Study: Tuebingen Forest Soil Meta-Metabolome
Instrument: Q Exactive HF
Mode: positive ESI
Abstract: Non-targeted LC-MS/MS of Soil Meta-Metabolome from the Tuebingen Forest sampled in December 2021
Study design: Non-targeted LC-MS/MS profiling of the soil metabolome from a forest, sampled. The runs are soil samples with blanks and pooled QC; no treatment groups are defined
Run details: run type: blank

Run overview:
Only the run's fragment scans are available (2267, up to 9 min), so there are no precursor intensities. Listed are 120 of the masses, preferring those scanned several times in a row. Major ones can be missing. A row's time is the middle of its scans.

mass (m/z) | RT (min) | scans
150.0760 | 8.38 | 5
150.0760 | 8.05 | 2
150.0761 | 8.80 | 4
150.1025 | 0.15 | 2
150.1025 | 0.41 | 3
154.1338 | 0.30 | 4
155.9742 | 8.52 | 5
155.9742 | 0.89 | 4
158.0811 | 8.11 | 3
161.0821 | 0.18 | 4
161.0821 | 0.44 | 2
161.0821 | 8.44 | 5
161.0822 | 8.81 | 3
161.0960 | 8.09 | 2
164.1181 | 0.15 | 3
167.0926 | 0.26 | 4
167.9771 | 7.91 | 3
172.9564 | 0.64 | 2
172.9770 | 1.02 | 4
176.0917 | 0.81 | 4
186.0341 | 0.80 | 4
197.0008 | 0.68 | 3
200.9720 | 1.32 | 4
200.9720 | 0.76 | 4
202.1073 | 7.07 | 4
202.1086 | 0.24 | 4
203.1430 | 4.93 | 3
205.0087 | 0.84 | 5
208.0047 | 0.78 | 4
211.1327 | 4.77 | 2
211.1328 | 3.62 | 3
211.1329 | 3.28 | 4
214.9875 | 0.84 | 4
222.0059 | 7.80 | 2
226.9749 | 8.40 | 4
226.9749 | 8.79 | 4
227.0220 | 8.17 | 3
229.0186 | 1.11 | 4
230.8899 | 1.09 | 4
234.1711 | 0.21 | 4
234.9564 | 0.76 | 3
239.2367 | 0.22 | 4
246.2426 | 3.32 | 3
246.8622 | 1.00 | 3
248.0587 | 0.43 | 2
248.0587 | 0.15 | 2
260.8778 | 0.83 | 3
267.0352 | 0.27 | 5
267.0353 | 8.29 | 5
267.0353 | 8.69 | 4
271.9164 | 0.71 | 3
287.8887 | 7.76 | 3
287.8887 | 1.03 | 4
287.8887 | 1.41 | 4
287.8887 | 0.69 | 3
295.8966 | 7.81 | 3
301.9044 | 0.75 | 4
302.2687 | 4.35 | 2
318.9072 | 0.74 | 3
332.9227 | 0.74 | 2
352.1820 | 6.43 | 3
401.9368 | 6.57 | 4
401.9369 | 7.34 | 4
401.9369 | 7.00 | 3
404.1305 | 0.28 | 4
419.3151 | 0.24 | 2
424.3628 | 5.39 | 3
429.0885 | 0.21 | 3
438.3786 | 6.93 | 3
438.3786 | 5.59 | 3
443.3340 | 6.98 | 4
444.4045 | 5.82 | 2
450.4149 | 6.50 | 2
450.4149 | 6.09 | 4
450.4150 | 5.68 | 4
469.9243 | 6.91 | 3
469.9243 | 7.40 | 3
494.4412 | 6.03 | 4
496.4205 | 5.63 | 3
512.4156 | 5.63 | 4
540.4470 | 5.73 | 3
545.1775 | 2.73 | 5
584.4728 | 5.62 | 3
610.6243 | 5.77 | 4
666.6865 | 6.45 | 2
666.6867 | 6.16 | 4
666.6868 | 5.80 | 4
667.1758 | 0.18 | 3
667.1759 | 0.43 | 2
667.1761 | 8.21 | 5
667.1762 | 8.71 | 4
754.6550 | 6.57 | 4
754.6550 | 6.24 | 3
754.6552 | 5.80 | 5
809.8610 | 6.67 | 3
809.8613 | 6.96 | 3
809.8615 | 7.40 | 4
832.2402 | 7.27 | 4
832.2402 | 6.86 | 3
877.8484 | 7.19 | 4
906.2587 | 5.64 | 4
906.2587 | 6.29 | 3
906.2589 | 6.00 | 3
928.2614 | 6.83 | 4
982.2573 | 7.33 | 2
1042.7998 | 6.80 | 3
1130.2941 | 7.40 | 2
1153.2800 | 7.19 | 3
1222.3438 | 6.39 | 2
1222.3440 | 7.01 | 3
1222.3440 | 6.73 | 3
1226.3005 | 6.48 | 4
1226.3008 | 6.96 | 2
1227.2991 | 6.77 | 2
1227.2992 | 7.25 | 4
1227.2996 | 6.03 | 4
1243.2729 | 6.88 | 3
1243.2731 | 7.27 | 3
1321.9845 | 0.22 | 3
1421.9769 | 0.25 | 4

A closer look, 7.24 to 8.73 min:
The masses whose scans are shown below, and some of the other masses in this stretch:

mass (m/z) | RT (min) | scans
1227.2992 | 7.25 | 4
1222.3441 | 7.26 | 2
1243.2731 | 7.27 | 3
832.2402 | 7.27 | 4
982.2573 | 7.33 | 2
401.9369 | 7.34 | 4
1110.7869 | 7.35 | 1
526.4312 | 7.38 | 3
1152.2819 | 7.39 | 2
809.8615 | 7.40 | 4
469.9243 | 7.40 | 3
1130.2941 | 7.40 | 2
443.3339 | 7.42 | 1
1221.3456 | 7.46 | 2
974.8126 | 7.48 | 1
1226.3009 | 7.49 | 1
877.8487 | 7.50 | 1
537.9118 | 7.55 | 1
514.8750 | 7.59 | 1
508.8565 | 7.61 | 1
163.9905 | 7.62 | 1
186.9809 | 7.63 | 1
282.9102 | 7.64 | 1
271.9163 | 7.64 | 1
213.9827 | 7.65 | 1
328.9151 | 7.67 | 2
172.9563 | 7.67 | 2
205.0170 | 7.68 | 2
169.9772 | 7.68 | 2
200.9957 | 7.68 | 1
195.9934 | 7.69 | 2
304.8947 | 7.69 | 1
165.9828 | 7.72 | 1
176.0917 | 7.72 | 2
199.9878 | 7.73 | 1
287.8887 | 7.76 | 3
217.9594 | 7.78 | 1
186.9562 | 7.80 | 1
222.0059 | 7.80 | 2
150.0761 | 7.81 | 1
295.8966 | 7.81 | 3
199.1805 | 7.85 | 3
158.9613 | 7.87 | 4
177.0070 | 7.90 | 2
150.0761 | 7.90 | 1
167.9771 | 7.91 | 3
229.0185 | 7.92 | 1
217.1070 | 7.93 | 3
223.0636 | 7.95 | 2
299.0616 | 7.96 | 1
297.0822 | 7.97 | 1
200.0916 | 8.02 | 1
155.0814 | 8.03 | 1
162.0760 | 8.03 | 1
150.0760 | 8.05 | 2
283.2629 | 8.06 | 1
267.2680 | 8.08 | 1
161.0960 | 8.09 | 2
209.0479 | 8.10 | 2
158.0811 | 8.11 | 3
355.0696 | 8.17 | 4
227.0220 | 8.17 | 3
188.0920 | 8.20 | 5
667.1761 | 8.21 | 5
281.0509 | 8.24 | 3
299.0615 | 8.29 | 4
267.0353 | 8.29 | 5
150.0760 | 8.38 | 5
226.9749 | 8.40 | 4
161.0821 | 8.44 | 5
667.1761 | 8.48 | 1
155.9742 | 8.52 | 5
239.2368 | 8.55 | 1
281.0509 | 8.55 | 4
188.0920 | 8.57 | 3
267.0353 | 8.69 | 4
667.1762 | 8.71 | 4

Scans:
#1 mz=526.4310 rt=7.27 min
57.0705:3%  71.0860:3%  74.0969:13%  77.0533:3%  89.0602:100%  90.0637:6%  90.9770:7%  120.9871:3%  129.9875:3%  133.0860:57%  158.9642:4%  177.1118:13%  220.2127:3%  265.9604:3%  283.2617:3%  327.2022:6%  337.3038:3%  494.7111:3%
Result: Likely formula C27H56O8 ([M+NH4]+, ion C27H60NO8+). Likely class: Organooxygen compounds.
Peak assignments:
  327.2022: C14H31O8+ (loss of C13H29N)
Candidates for C27H56O8 [M+NH4]+, with the chance of each:
  19% CCCCCCCCCCCCCOCCOCCOCCOCCOCCOCCOCCO
  10% CCCCCCCCCCCC(C)OCCOCCOCCOCCOCCOCCOCCO (in silico)
  71% none of these

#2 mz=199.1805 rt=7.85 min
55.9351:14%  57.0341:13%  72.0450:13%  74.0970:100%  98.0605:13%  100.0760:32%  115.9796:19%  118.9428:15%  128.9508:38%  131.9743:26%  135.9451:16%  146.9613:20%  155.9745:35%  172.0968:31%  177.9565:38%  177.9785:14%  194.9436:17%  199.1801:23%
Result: Ion formula C11H23N2O+; adduct and structure open. This scan alone may not settle the call. Much of the strong signal is not assigned to this ion.

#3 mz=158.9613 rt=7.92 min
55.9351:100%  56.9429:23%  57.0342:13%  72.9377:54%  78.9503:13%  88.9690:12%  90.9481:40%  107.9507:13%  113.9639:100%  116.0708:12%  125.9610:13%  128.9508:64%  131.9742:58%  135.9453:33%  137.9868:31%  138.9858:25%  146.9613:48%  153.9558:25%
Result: Reads as salt cluster ion.

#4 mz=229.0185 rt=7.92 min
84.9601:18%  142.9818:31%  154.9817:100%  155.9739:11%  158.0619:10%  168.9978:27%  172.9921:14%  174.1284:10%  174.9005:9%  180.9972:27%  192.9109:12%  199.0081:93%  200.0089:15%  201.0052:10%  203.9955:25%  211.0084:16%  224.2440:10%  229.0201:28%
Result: Mass differences fit H2O to 211.0084, CH2O to 199.0081, C2H4O2 to 168.9978.

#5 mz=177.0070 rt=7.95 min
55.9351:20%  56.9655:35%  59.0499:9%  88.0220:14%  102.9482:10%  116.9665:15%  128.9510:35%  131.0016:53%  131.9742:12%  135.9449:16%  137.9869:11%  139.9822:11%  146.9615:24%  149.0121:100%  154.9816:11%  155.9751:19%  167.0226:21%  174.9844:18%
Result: Mass differences fit CO to 149.0121, CH2O2 to 131.0016.

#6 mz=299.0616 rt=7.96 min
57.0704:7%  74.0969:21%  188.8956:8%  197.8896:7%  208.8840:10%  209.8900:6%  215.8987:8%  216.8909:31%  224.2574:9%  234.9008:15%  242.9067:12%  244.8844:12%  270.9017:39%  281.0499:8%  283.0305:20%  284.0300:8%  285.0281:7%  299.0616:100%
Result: Reads as inorganic or metal-containing ion.

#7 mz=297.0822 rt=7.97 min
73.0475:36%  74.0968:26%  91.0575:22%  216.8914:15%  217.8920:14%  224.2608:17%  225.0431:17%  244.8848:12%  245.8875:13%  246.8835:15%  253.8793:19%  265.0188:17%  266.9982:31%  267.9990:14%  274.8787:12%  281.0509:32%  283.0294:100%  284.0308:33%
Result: Fragments with one fitting formula: 74.0968 C4H12N+.

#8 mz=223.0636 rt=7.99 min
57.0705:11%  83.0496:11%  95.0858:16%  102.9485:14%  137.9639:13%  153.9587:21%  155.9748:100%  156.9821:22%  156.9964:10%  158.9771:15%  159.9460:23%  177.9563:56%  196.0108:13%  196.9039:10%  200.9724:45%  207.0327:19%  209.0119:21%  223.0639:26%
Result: Probably not a sample metabolite as such: chromium adduct ion, CrC6H19O5+.

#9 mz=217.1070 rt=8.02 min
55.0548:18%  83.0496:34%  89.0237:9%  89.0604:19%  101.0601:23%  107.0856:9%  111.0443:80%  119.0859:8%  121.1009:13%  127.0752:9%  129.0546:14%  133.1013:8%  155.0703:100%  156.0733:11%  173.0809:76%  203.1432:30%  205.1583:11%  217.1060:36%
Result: Tentative composition C10H17O5+. This scan alone may not settle the call.
Peak assignments:
  55.0548: C4H7+ (loss of C6H10O5)
  83.0496: C5H7O+ (loss of C5H10O4)
  89.0237: C3H5O3+ (loss of C7H12O2)
  89.0604: C4H9O2+ (loss of C6H8O3)
  101.0601: C5H9O2+ (loss of C5H8O3)
  107.0856: C8H11+ (loss of C2H6O5)
  111.0443: C6H7O2+ (loss of C4H10O3)
  119.0859: C9H11+
  121.1009: C9H13+ (loss of CH4O5)
  127.0752: C7H11O2+ (loss of C3H6O3)
  129.0546: C6H9O3+ (loss of C4H8O2)
  155.0703: C8H11O3+ (loss of C2H6O2)
  173.0809: C8H13O4+ (loss of C2H4O)
  217.1060: C10H17O5+ (precursor)
Candidates, with the chance of each:
  14% Lactone G (AA-DEG), O=C1CCCCC(=O)OCCOCCO1 as [M+H]+
  3% bis(2-hydroxyethyl) hexanedioate, O=C(CCCCC(=O)OCCO)OCCO as [M+H-H2O]+
  83% none of these

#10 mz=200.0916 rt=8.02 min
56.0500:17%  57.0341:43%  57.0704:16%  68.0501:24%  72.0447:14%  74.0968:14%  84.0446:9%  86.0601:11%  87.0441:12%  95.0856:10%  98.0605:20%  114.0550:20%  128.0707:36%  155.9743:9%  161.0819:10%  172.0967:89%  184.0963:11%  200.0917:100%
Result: Tentative composition C9H14NO4+.
Peak assignments:
  56.0500: C3H6N+ (loss of C6H8O4)
  57.0341: C3H5O+ (loss of C6H9NO3)
  57.0704: C4H9+ (loss of C5H5NO4)
  68.0501: C4H6N+ (loss of C5H8O4)
  72.0447: C3H6NO+ (loss of C6H8O3)
  84.0446: C4H6NO+ (loss of C5H8O3)
  86.0601: C4H8NO+ (loss of C5H6O3)
  87.0441: C4H7O2+ (loss of C5H7NO2)
  95.0856: C7H11+ (loss of C2H3NO4)
  98.0605: C5H8NO+ (loss of C4H6O3)
  114.0550: C5H8NO2+ (loss of C4H6O2)
  128.0707: C6H10NO2+ (loss of C3H4O2)
  161.0819: C7H13O4+ (loss of C2HN)
  172.0967: C8H14NO3+ (loss of CO)
  200.0917: C9H14NO4+ (precursor)

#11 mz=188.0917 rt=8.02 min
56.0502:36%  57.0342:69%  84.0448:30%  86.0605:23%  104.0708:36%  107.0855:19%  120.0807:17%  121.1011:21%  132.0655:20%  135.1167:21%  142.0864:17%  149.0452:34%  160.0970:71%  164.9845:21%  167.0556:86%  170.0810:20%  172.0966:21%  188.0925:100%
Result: Tentative composition C8H14NO4+.
Peak assignments:
  56.0502: C3H6N+ (loss of C5H8O4)
  57.0342: C3H5O+ (loss of C5H9NO3)
  84.0448: C4H6NO+ (loss of C4H8O3)
  86.0605: C4H8NO+ (loss of C4H6O3)
  104.0708: C4H10NO2+ (loss of C4H4O2)
  132.0655: C5H10NO3+ (loss of C3H4O)
  142.0864: C7H12NO2+ (loss of CH2O2)
  160.0970: C7H14NO3+ (loss of CO)
  170.0810: C8H12NO3+ (loss of H2O)
  188.0925: C8H14NO4+ (precursor)

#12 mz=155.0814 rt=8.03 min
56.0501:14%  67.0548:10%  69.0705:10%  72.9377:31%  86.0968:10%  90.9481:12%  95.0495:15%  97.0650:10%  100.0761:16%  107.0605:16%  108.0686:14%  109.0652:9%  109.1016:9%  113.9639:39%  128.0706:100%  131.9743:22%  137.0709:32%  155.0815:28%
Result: Likely formula C7H10N2O2 ([M+H]+, ion C7H11N2O2+).
Peak assignments:
  56.0501: C3H6N+ (loss of C4H5NO2)
  67.0548: C5H7+ (loss of C2H4N2O2)
  69.0705: C5H9+ (loss of C2H2N2O2)
  95.0495: C6H7O+ (loss of CH4N2O)
  97.0650: C6H9O+ (loss of CH2N2O)
  100.0761: C5H10NO+ (loss of C2HNO)
  107.0605: C6H7N2+ (loss of CH4O2)
  108.0686: C6H8N2+•
  128.0706: C6H10NO2+ (loss of HCN)
  137.0709: C7H9N2O+ (loss of H2O)
  155.0815: C7H11N2O2+ (precursor)

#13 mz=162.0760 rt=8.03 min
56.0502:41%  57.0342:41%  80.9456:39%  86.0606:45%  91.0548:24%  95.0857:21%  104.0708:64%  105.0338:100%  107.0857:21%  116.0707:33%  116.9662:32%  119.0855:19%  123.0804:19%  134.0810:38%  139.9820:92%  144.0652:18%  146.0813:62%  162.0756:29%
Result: Likely formula C6H11NO4 ([M+H]+, ion C6H12NO4+). Much of the strong signal is not assigned to this ion.

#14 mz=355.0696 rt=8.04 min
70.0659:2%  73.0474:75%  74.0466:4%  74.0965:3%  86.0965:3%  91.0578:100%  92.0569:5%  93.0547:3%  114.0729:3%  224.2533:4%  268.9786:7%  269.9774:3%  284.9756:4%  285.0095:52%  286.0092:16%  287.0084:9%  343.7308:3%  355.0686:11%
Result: Reads as siloxane background ion.

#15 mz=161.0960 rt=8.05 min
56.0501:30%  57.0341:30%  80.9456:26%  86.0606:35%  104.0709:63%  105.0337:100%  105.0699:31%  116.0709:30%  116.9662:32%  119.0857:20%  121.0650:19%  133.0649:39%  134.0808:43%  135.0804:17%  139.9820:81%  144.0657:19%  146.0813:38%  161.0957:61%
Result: Tentative composition C11H13O+.

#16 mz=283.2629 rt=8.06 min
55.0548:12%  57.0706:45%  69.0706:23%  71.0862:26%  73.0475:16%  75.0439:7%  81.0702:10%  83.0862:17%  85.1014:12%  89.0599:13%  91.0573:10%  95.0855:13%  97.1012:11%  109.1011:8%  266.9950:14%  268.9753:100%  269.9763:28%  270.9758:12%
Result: Ion formula C18H35O2+; adduct and structure open. Likely class: Fatty Acyls.
Peak assignments:
  55.0548: C4H7+
  57.0706: C4H9+
  69.0706: C5H9+
  71.0862: C5H11+
  75.0439: C3H7O2+
  81.0702: C6H9+
  83.0862: C6H11+
  85.1014: C6H13+ (loss of C12H22O2)
  95.0855: C7H11+ (loss of C11H24O2)
  97.1012: C7H13+ (loss of C11H22O2)
  109.1011: C8H13+ (loss of C10H22O2)

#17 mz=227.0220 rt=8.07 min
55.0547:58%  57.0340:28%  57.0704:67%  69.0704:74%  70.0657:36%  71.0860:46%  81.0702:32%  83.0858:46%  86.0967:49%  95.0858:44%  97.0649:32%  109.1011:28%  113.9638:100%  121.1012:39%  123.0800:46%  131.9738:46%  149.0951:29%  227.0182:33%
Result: Fragments with one fitting formula: 71.0860 C5H11+, 69.0704 C5H9+, 57.0704 C4H9+, 57.0340 C3H5O+, 55.0547 C4H7+.

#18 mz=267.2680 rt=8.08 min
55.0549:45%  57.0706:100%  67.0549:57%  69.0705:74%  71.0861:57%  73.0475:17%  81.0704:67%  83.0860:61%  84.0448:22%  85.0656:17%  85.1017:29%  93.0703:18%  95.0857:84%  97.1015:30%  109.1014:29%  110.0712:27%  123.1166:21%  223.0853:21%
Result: Fragments with one fitting formula: 123.1166 C9H15+, 109.1014 C8H13+, 97.1015 C7H13+, 95.0857 C7H11+, 85.1017 C6H13+, 83.0860 C6H11+, 81.0704 C6H9+, 71.0861 C5H11+.

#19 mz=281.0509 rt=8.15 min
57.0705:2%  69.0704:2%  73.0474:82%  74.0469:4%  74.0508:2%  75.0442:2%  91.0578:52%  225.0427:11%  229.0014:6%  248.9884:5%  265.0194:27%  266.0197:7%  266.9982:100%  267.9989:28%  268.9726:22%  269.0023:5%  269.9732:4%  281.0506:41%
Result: Reads as siloxane background ion.

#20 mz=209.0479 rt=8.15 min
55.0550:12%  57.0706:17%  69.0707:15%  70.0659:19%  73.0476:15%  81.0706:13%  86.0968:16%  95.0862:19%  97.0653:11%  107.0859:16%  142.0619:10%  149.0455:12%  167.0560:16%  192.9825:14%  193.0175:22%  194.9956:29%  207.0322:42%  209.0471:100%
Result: Fragments with one fitting formula: 97.0653 C6H9O+.

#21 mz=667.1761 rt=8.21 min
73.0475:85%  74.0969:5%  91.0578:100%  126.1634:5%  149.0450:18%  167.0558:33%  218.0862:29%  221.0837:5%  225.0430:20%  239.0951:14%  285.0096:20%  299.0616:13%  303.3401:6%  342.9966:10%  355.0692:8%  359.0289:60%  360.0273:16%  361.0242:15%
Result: Reads as siloxane background ion.

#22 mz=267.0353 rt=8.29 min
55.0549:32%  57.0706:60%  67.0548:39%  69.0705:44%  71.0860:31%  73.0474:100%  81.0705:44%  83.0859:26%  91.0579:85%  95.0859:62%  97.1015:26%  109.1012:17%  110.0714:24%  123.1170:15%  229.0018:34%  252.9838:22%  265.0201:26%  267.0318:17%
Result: No confident match or formula.

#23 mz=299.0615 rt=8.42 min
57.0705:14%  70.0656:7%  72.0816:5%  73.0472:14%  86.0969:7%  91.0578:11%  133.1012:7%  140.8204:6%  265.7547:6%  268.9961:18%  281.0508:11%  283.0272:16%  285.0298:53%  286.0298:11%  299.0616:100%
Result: Mass differences fit H2O to 281.0508. Fragments with one fitting formula: 86.0969 C5H12N+, 70.0656 C4H8N+.

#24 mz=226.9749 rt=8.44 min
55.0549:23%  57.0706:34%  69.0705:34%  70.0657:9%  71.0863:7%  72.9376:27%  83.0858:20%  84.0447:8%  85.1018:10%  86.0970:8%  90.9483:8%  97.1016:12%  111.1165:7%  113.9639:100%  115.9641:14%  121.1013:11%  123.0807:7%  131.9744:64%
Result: Probably not a sample metabolite as such: iron adduct ion, FeC6H7N2O4+.

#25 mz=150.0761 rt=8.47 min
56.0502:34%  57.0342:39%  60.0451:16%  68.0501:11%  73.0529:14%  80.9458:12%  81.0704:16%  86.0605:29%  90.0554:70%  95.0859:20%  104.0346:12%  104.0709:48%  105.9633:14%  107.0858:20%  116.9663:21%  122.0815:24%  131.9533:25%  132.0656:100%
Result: Ion formula C5H12NO4+; adduct and structure open.
Peak assignments:
  56.0502: C3H6N+ (loss of C2H6O4)
  57.0342: C3H5O+ (loss of C2H7NO3)
  60.0451: C2H6NO+ (loss of C3H6O3)
  68.0501: C4H6N+
  86.0605: C4H8NO+ (loss of CH2O2 + H2O)
  90.0554: C3H8NO2+ (loss of C2H4O2)
  104.0346: C3H6NO3+ (loss of C2H6O)
  104.0709: C4H10NO2+ (loss of CH2O2)
  122.0815: C4H12NO3+ (loss of CO)
  132.0656: C5H10NO3+ (loss of H2O)

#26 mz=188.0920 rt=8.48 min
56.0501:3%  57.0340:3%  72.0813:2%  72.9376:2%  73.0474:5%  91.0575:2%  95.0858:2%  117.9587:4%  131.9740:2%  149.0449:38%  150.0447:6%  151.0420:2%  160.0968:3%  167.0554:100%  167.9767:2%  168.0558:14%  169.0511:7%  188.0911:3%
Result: Reads as siloxane background ion.

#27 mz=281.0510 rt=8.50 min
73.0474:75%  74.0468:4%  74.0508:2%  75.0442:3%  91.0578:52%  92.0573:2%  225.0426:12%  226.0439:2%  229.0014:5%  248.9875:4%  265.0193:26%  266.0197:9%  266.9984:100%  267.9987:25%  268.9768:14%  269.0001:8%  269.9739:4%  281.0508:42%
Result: Reads as siloxane background ion.

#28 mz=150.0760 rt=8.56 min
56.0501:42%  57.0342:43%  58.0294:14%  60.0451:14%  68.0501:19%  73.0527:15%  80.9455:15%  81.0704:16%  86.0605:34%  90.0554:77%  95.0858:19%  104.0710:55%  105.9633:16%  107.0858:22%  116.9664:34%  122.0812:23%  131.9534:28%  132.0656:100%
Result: Ion formula C5H12NO4+; adduct and structure open.
Peak assignments:
  56.0501: C3H6N+ (loss of C2H6O4)
  57.0342: C3H5O+ (loss of C2H7NO3)
  58.0294: C2H4NO+ (loss of C3H8O3)
  60.0451: C2H6NO+ (loss of C3H6O3)
  68.0501: C4H6N+
  86.0605: C4H8NO+ (loss of CH2O2 + H2O)
  90.0554: C3H8NO2+ (loss of C2H4O2)
  104.0710: C4H10NO2+ (loss of CH2O2)
  122.0812: C4H12NO3+ (loss of CO)
  132.0656: C5H10NO3+ (loss of H2O)

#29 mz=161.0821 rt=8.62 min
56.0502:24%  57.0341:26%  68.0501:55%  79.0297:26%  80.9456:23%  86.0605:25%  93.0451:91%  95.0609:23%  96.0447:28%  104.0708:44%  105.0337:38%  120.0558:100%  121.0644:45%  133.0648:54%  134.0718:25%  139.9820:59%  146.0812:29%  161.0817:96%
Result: Ion formula C8H9N4+; adduct and structure open.
Peak assignments:
  56.0502: C3H6N+ (loss of C5H3N3)
  68.0501: C4H6N+ (loss of C4H3N3)
  79.0297: C4H3N2+ (loss of C4H6N2)
  93.0451: C5H5N2+ (loss of C3H4N2)
  95.0609: C5H7N2+ (loss of C3H2N2)
  120.0558: C6H6N3+ (loss of C2H3N)
  121.0644: C6H7N3+•
  134.0718: C7H8N3+ (loss of HCN)
  161.0817: C8H9N4+ (precursor)

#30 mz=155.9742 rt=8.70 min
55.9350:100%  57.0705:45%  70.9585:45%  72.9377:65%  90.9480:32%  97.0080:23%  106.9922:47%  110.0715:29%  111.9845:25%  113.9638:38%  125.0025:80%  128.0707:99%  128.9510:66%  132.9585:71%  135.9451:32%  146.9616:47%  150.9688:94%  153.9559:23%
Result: Probably not a sample metabolite as such: iron adduct ion, FeC4H6NO2+.

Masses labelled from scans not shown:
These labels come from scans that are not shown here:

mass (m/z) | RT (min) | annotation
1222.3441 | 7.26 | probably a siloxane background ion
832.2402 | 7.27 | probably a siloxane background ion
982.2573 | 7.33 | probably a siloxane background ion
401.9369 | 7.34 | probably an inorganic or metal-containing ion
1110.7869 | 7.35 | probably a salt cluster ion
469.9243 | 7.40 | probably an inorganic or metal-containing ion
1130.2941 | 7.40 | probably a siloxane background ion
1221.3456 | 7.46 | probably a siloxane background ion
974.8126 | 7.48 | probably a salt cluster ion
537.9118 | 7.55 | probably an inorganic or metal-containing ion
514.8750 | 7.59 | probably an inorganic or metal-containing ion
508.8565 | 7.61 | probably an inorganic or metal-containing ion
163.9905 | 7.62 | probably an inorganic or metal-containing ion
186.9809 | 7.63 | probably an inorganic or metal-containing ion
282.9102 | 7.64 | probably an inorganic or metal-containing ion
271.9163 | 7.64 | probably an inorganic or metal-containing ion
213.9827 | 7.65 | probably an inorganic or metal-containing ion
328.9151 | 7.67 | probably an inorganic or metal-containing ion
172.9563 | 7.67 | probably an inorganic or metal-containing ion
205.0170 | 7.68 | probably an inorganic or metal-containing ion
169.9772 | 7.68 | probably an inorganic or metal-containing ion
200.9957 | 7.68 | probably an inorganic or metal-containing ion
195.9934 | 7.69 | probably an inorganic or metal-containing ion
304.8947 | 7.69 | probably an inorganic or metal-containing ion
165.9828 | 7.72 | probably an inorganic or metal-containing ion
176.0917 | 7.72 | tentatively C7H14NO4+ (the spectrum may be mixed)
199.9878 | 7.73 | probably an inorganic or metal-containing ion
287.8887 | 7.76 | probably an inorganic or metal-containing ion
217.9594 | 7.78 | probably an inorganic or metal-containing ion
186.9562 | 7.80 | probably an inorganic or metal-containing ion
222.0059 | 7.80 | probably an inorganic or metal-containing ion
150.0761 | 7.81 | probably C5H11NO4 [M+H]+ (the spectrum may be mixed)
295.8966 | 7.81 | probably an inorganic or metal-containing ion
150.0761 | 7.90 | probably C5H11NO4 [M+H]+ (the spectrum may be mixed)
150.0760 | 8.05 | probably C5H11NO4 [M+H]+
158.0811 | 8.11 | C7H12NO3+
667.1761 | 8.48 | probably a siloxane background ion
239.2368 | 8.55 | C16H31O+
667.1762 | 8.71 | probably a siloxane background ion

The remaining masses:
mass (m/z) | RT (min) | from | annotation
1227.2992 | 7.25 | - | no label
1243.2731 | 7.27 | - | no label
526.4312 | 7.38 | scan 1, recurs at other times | probably C27H56O8 [M+NH4]+ (perhaps background, or a peak's tail)
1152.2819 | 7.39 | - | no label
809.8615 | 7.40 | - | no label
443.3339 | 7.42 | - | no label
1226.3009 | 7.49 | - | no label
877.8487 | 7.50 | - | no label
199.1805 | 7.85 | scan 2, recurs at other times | probably C11H23N2O+ (the spectrum may be mixed) (perhaps background, or a peak's tail)
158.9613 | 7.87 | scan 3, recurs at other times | probably a salt cluster ion (perhaps background, or a peak's tail)
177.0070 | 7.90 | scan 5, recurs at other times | no label (perhaps background, or a peak's tail)
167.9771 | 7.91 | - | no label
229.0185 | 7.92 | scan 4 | no label
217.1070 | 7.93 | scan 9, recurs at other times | tentatively C10H17O5+ (perhaps background, or a peak's tail)
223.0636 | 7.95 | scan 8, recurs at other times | probably a chromium adduct ion (perhaps background, or a peak's tail)
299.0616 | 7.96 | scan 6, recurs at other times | probably an inorganic or metal-containing ion (perhaps background, or a peak's tail)
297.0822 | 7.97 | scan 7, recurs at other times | no label (perhaps background, or a peak's tail)
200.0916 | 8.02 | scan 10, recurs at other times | tentatively C9H14NO4+ (perhaps background, or a peak's tail)
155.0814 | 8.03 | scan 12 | probably C7H10N2O2 [M+H]+
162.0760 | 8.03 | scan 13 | probably C6H11NO4 [M+H]+ (the spectrum may be mixed)
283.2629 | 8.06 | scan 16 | C18H35O2+
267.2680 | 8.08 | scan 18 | no label
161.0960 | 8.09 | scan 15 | tentatively C11H13O+
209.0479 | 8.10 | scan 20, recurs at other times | no label (perhaps background, or a peak's tail)
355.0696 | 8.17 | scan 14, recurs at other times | probably a siloxane background ion (perhaps background, or a peak's tail)
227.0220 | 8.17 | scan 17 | no label
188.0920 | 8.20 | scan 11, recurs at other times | tentatively C8H14NO4+ (perhaps background, or a peak's tail)
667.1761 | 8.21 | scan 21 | probably a siloxane background ion
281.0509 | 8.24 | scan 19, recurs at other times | probably a siloxane background ion (perhaps background, or a peak's tail)
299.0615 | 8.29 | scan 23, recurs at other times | no label (perhaps background, or a peak's tail)
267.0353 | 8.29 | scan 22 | no label
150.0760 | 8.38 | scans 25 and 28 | C5H12NO4+
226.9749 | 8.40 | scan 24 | probably an iron adduct ion
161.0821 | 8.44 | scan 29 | C8H9N4+
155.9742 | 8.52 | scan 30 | probably an iron adduct ion
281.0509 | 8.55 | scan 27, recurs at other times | probably a siloxane background ion (perhaps background, or a peak's tail)
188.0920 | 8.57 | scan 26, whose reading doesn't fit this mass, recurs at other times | no label (perhaps background, or a peak's tail)
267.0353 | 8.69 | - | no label